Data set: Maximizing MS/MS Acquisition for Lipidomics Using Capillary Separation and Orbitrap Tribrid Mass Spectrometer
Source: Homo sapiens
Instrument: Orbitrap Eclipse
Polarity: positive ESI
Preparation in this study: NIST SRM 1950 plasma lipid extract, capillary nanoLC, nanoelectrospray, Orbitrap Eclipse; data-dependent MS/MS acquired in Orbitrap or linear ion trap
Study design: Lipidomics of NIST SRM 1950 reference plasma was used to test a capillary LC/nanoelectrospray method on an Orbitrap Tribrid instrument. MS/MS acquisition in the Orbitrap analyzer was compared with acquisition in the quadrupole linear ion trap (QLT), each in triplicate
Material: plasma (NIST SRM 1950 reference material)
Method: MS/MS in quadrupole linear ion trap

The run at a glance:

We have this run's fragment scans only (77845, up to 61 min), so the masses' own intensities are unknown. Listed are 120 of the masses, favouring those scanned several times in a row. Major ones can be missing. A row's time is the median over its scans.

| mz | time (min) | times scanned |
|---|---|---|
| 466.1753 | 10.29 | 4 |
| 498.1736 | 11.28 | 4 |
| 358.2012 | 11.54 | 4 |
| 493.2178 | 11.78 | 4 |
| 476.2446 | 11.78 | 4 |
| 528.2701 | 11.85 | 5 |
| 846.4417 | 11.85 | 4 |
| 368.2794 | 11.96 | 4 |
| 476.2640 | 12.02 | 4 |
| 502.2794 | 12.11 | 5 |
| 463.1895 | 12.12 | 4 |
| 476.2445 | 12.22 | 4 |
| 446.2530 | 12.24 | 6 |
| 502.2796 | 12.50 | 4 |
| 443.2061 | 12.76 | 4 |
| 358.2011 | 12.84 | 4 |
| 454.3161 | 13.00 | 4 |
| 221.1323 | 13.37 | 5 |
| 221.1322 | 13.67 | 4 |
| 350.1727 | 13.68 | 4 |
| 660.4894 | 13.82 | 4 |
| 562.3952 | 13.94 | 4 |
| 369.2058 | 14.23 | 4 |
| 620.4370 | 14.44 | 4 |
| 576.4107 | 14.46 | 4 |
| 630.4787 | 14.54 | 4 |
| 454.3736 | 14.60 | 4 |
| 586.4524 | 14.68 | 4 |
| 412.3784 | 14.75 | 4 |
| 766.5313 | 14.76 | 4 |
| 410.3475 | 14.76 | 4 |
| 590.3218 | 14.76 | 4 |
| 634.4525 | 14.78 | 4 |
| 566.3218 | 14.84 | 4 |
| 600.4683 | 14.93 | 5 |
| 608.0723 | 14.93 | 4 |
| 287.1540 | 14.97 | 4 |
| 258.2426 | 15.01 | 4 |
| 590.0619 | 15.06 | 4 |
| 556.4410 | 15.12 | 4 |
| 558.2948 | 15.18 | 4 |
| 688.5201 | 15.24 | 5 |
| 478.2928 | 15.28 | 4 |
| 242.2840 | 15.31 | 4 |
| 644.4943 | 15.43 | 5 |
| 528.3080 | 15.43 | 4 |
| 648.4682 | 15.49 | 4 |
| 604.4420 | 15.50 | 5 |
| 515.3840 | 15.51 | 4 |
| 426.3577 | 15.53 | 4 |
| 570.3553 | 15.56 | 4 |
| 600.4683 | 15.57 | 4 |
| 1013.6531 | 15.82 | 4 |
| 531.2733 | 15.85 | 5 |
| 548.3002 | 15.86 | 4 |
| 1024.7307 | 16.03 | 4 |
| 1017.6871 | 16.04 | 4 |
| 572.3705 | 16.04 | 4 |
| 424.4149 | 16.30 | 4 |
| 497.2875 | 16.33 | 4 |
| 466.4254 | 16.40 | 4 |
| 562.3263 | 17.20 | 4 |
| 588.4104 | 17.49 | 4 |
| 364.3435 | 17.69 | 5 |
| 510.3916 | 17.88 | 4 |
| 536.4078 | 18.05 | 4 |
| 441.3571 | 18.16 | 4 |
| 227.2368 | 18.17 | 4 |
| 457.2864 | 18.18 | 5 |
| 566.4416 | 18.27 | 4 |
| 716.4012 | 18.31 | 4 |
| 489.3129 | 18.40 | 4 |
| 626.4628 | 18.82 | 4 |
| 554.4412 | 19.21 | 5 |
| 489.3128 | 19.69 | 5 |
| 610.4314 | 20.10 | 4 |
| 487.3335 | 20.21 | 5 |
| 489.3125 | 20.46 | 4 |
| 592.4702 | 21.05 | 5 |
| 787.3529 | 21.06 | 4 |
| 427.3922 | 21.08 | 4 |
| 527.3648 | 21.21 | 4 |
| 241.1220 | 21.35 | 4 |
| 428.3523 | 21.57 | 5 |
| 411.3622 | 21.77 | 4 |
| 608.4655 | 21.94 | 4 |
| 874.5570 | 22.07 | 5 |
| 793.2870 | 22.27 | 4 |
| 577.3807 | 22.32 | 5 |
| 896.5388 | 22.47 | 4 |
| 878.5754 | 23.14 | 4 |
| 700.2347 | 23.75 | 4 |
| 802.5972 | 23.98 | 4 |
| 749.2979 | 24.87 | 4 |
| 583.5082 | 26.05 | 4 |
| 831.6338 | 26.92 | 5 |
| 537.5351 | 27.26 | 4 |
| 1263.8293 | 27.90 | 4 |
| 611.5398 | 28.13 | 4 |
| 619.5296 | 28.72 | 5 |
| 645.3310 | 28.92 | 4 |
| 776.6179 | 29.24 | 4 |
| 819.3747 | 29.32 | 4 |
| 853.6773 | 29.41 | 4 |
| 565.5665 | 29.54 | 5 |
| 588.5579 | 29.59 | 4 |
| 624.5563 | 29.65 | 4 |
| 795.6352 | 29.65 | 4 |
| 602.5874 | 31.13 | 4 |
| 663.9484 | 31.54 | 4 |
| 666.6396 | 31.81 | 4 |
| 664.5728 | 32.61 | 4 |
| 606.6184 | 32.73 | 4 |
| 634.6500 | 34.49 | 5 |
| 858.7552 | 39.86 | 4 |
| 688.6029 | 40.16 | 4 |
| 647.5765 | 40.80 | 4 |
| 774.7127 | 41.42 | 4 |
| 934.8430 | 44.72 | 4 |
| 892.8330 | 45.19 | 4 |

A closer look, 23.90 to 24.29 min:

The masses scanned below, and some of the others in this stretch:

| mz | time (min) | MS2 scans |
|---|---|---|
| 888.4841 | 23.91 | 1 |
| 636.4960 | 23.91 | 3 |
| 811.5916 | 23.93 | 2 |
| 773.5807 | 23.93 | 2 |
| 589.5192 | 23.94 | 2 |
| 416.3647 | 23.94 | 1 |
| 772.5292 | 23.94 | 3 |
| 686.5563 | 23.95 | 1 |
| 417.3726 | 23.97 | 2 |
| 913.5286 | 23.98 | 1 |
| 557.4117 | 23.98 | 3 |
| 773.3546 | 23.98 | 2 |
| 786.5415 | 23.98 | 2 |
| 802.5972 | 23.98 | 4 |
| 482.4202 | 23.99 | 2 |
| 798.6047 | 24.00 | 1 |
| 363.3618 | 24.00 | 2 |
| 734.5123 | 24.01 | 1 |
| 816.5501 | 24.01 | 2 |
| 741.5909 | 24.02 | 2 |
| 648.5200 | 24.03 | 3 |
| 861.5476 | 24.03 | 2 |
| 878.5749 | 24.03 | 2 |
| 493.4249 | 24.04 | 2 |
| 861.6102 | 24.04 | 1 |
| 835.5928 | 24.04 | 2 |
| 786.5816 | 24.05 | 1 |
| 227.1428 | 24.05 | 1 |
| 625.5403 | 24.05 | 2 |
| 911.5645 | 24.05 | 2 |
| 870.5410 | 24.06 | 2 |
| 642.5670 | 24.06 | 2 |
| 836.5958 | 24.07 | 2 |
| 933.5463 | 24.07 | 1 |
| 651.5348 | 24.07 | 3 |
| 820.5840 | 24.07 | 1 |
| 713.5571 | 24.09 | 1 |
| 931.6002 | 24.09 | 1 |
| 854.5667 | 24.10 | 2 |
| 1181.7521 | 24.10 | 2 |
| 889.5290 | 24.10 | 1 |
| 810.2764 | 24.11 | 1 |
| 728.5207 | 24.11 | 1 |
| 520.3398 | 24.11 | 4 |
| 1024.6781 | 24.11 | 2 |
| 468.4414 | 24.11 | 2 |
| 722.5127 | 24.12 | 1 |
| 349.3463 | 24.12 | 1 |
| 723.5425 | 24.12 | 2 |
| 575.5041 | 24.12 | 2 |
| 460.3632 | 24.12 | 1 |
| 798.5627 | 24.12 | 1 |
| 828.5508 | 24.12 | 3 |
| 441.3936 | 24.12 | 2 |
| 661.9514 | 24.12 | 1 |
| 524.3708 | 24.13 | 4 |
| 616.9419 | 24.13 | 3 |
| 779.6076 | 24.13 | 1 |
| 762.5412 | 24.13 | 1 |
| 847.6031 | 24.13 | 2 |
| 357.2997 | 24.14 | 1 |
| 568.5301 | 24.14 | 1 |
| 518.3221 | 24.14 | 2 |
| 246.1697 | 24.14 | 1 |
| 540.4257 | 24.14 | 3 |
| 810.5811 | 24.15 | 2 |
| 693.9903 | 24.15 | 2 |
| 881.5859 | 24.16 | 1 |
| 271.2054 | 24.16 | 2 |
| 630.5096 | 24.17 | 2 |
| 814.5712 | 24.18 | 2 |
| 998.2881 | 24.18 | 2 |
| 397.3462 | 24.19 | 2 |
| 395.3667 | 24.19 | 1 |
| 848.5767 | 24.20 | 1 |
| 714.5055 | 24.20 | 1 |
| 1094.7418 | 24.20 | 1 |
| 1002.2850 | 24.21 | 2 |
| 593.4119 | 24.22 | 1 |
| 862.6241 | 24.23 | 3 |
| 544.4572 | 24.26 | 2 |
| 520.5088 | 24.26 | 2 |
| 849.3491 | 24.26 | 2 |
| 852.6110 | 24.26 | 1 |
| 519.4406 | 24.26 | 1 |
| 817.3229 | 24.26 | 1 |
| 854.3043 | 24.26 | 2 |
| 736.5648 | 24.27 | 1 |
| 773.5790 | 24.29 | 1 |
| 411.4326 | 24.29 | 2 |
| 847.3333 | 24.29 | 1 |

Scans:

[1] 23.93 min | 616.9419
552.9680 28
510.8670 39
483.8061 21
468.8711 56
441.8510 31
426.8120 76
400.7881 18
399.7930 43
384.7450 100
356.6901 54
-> Reads as inorganic or metal-containing ion.

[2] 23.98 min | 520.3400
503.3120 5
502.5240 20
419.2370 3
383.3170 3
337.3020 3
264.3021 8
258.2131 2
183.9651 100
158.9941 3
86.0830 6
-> Composition C26H51NO7P+; not identified further. A better scan would help confirm this.

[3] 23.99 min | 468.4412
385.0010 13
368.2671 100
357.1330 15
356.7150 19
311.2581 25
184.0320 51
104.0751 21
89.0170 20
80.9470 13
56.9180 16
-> Tentative composition C29H58NO3+.

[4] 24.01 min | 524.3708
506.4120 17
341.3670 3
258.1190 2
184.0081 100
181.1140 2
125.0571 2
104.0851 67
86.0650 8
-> Tentative composition C26H55NO7P+.

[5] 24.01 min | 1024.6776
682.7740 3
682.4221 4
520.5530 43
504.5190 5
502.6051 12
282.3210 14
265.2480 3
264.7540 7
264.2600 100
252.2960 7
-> Tentative composition C52H98NO18+. A better scan would help confirm this. Some main peaks are unassigned, so the spectrum may be mixed.

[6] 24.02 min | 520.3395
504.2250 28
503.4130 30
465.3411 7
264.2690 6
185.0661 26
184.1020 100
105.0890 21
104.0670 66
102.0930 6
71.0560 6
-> Composition C26H51NO7P+; not identified further. A better scan would help confirm this.

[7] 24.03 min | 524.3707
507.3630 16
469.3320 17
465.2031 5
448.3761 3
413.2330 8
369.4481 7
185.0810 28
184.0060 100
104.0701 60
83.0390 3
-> Tentative composition C26H55NO7P+.

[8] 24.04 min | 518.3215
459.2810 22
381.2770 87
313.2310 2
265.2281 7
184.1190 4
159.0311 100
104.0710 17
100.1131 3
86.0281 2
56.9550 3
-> Tentative composition C24H50NNaO7P+. Another ion of the same compound would help confirm this.

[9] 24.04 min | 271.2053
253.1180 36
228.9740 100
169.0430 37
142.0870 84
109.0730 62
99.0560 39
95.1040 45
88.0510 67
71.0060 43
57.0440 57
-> No confident formula. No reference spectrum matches.

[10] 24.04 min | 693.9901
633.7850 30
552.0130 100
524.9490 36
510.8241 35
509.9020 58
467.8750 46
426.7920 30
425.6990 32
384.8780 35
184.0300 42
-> Reads as inorganic or metal-containing ion.

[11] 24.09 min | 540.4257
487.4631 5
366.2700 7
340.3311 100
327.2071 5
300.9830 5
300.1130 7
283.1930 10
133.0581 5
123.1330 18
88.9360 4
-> Tentative composition C31H58NO6+. A better scan would help confirm this.

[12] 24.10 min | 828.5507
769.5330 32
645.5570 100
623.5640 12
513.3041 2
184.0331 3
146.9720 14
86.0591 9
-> Composition C46H80NNaO8P+; not identified further. A better scan would help confirm this.

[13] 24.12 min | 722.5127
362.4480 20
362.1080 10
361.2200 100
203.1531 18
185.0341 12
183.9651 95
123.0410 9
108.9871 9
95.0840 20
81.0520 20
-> Tentative composition C41H73NO7P+. Another ion of the same compound would help confirm this.

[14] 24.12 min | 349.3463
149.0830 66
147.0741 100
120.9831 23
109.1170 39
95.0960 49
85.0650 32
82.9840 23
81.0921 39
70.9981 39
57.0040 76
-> No confident formula. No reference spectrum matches.

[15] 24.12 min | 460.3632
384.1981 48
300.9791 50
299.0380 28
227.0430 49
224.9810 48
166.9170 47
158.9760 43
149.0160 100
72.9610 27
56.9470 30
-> No confident formula. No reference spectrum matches.

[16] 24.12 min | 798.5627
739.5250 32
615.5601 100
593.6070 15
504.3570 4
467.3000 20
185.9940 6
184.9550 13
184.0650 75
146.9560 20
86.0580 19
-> Likely the lipid PC 34:1;O (C42H82NO9P, [M+Na]+). Another ion of the same compound would help confirm this.
Peak assignments: 185.9940 C6H5NO4P+

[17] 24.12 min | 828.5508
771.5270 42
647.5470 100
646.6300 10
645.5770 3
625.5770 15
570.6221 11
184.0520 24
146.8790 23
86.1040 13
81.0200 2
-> Composition C46H80NNaO8P+; not identified further. A better scan would help confirm this.

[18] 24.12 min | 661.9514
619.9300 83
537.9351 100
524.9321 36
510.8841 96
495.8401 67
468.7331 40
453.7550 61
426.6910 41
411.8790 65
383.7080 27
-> Reads as inorganic or metal-containing ion.

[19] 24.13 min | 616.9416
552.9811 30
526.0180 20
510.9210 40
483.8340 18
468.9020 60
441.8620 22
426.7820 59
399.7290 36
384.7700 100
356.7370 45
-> Reads as inorganic or metal-containing ion.

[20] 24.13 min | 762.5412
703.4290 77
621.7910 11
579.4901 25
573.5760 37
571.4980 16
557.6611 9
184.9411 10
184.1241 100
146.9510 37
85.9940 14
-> Composition C42H78NNaO7P+; not identified further. Another ion of the same compound would help confirm this.

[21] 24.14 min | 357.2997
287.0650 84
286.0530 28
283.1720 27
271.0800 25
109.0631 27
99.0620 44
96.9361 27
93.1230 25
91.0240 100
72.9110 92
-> No confident formula. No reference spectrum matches.

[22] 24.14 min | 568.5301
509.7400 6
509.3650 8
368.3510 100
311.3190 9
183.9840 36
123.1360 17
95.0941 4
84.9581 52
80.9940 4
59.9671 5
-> Composition C35H70NO4+; not identified further.

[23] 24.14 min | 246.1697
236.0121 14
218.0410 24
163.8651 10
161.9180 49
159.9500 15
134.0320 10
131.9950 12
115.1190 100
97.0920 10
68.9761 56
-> Tentative composition C12H24NO4+. A better scan would help confirm this. Some main peaks are unassigned, so the spectrum may be mixed.

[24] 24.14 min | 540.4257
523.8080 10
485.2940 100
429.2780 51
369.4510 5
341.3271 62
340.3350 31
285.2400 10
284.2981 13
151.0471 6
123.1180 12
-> Tentative composition C31H58NO6+. Some main peaks are unassigned, so the spectrum may be mixed.

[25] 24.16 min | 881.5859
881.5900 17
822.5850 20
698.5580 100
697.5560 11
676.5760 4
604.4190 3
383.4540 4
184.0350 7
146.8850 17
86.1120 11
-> Tentatively the lipid PC 42:8 (C50H84NO8P, [M+Na]+). What was isolated is the M+1 isotope of that ion.

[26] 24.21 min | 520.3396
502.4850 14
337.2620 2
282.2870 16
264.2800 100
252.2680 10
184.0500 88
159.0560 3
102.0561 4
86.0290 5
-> Composition C26H51NO7P+; not identified further. A better scan would help confirm this.

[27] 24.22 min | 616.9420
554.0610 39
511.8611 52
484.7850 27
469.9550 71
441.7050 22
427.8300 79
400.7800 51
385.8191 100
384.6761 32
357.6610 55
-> Reads as inorganic or metal-containing ion.

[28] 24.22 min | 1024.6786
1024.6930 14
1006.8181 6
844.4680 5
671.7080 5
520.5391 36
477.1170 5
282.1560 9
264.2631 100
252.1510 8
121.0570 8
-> Tentative composition C52H98NO18+. Some main peaks are unassigned, so the spectrum may be mixed.

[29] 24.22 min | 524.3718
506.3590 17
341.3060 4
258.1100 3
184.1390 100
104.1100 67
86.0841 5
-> Tentative composition C26H55NO7P+. A better scan would help confirm this.

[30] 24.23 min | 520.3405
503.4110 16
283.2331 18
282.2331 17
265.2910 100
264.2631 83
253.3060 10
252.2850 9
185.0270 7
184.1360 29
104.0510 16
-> Composition C26H51NO7P+; not identified further. A better scan would help confirm this.

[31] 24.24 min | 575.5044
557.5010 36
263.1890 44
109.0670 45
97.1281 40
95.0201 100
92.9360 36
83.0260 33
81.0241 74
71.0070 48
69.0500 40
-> No confident formula. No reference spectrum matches.

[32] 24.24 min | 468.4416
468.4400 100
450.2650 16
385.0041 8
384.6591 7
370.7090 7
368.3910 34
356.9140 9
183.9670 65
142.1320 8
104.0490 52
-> Tentative composition C29H58NO3+. A better scan would help confirm this.

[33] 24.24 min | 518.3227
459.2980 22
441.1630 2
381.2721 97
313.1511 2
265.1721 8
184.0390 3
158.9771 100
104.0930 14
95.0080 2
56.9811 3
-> Tentative composition C24H50NNaO7P+. Another ion of the same compound would help confirm this.

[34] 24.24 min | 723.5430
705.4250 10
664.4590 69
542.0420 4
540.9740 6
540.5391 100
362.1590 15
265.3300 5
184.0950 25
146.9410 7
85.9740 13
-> Tentative composition C39H77N2NaO6P+. Another ion of the same compound would help confirm this.

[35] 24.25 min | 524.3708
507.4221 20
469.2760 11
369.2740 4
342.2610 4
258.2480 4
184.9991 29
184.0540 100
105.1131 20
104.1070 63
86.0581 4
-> Composition C26H55NO7P+; not identified further. Some main peaks are unassigned, so the spectrum may be mixed.

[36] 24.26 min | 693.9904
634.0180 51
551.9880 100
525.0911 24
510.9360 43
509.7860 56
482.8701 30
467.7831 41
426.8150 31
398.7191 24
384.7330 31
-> Reads as inorganic or metal-containing ion.

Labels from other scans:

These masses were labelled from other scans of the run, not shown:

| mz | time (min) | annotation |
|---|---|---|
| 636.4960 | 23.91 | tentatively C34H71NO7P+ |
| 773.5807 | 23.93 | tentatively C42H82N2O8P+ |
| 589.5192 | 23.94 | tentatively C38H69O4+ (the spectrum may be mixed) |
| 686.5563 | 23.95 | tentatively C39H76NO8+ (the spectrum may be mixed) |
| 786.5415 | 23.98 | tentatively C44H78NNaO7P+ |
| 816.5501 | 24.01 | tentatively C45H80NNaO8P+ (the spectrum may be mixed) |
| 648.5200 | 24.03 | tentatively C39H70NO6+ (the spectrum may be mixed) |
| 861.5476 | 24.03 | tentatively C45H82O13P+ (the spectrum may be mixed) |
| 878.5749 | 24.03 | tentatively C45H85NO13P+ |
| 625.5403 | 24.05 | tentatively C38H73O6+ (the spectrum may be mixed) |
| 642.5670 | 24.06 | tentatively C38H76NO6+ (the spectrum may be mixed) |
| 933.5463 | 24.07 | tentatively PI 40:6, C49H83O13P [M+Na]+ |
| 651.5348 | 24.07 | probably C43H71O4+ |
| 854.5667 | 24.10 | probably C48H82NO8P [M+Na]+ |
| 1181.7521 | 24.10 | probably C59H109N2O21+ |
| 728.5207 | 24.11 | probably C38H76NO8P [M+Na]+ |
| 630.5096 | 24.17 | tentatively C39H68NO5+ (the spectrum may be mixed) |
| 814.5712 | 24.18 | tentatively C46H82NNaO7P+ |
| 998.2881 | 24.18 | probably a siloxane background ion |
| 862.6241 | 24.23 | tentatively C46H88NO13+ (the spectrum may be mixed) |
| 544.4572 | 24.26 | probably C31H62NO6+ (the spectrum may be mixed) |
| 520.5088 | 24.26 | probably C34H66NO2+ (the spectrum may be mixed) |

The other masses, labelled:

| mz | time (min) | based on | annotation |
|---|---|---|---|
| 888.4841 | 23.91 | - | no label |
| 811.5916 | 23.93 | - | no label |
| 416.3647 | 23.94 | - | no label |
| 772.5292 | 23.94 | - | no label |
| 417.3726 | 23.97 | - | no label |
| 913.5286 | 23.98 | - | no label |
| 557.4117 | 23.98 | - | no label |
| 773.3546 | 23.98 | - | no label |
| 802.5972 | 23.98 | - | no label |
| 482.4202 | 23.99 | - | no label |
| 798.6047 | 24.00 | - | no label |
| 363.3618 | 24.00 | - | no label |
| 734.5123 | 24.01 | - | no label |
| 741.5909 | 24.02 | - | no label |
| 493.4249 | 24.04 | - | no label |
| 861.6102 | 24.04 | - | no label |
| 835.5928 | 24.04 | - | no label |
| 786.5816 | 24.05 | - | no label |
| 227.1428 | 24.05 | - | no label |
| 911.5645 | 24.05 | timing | probably [M+H]+ of the molecule that gives 933.5463 (tentatively PI 40:6) |
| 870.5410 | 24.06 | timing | probably [M+K]+ of the molecule that gives 854.5667 (C48H82NO8P) |
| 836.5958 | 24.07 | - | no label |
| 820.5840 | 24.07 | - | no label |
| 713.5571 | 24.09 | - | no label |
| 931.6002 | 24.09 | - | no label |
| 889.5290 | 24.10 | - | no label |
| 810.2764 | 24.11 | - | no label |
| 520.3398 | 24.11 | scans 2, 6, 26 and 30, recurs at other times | probably C26H51NO7P+ (perhaps background, or a peak's tail) |
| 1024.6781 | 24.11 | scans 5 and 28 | tentatively C52H98NO18+ (the spectrum may be mixed) |
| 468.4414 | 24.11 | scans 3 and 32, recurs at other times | tentatively C29H58NO3+ (perhaps background, or a peak's tail) |
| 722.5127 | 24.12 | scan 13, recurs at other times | tentatively C41H73NO7P+ (perhaps background, or a peak's tail) |
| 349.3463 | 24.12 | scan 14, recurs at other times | no label (perhaps background, or a peak's tail) |
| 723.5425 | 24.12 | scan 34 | tentatively C39H77N2NaO6P+ |
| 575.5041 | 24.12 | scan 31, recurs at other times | no label (perhaps background, or a peak's tail) |
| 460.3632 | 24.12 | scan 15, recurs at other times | no label (perhaps background, or a peak's tail) |
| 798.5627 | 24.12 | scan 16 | likely PC 34:1;O, C42H82NO9P [M+Na]+ |
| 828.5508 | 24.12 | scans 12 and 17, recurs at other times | probably C46H80NNaO8P+ (perhaps background, or a peak's tail) |
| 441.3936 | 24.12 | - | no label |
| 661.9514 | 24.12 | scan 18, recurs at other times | probably an inorganic or metal-containing ion (perhaps background, or a peak's tail) |
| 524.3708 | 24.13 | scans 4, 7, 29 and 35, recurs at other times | tentatively C26H55NO7P+ (perhaps background, or a peak's tail) |
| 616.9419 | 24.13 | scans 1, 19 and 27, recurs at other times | probably an inorganic or metal-containing ion (perhaps background, or a peak's tail) |
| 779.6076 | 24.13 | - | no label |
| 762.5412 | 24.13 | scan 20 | probably C42H78NNaO7P+ |
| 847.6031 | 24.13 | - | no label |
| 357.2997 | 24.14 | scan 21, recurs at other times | no label (perhaps background, or a peak's tail) |
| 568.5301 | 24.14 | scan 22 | probably C35H70NO4+ |
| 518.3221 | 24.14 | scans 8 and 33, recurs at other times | tentatively C24H50NNaO7P+ (perhaps background, or a peak's tail) |
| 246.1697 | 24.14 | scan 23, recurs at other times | tentatively C12H24NO4+ (the spectrum may be mixed) (perhaps background, or a peak's tail) |
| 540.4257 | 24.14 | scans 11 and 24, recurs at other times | tentatively C31H58NO6+ (perhaps background, or a peak's tail) |
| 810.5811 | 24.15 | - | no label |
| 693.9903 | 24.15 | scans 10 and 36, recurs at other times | probably an inorganic or metal-containing ion (perhaps background, or a peak's tail) |
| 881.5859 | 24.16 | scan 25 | perhaps an isotope peak of C50H84NNaO8P+ |
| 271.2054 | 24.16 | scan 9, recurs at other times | no label (perhaps background, or a peak's tail) |
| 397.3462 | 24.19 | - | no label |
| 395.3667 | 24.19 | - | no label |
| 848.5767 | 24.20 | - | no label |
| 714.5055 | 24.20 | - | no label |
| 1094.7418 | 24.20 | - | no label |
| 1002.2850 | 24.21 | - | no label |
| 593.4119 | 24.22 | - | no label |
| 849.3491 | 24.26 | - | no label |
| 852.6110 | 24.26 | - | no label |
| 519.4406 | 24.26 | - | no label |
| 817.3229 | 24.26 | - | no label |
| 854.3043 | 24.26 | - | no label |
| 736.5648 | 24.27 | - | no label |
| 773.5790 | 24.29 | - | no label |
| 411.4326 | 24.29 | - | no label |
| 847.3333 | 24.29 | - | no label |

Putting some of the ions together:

- At 24.07 min, 2 masses probably come from one molecule, tentatively PI 40:6 (C49H83O13P): 933.5463 [M+Na]+ and 911.5645 [M+H]+.
- At 24.10 min, 2 masses probably come from one molecule, C48H82NO8P: 854.5667 [M+Na]+ and 870.5410 [M+K]+.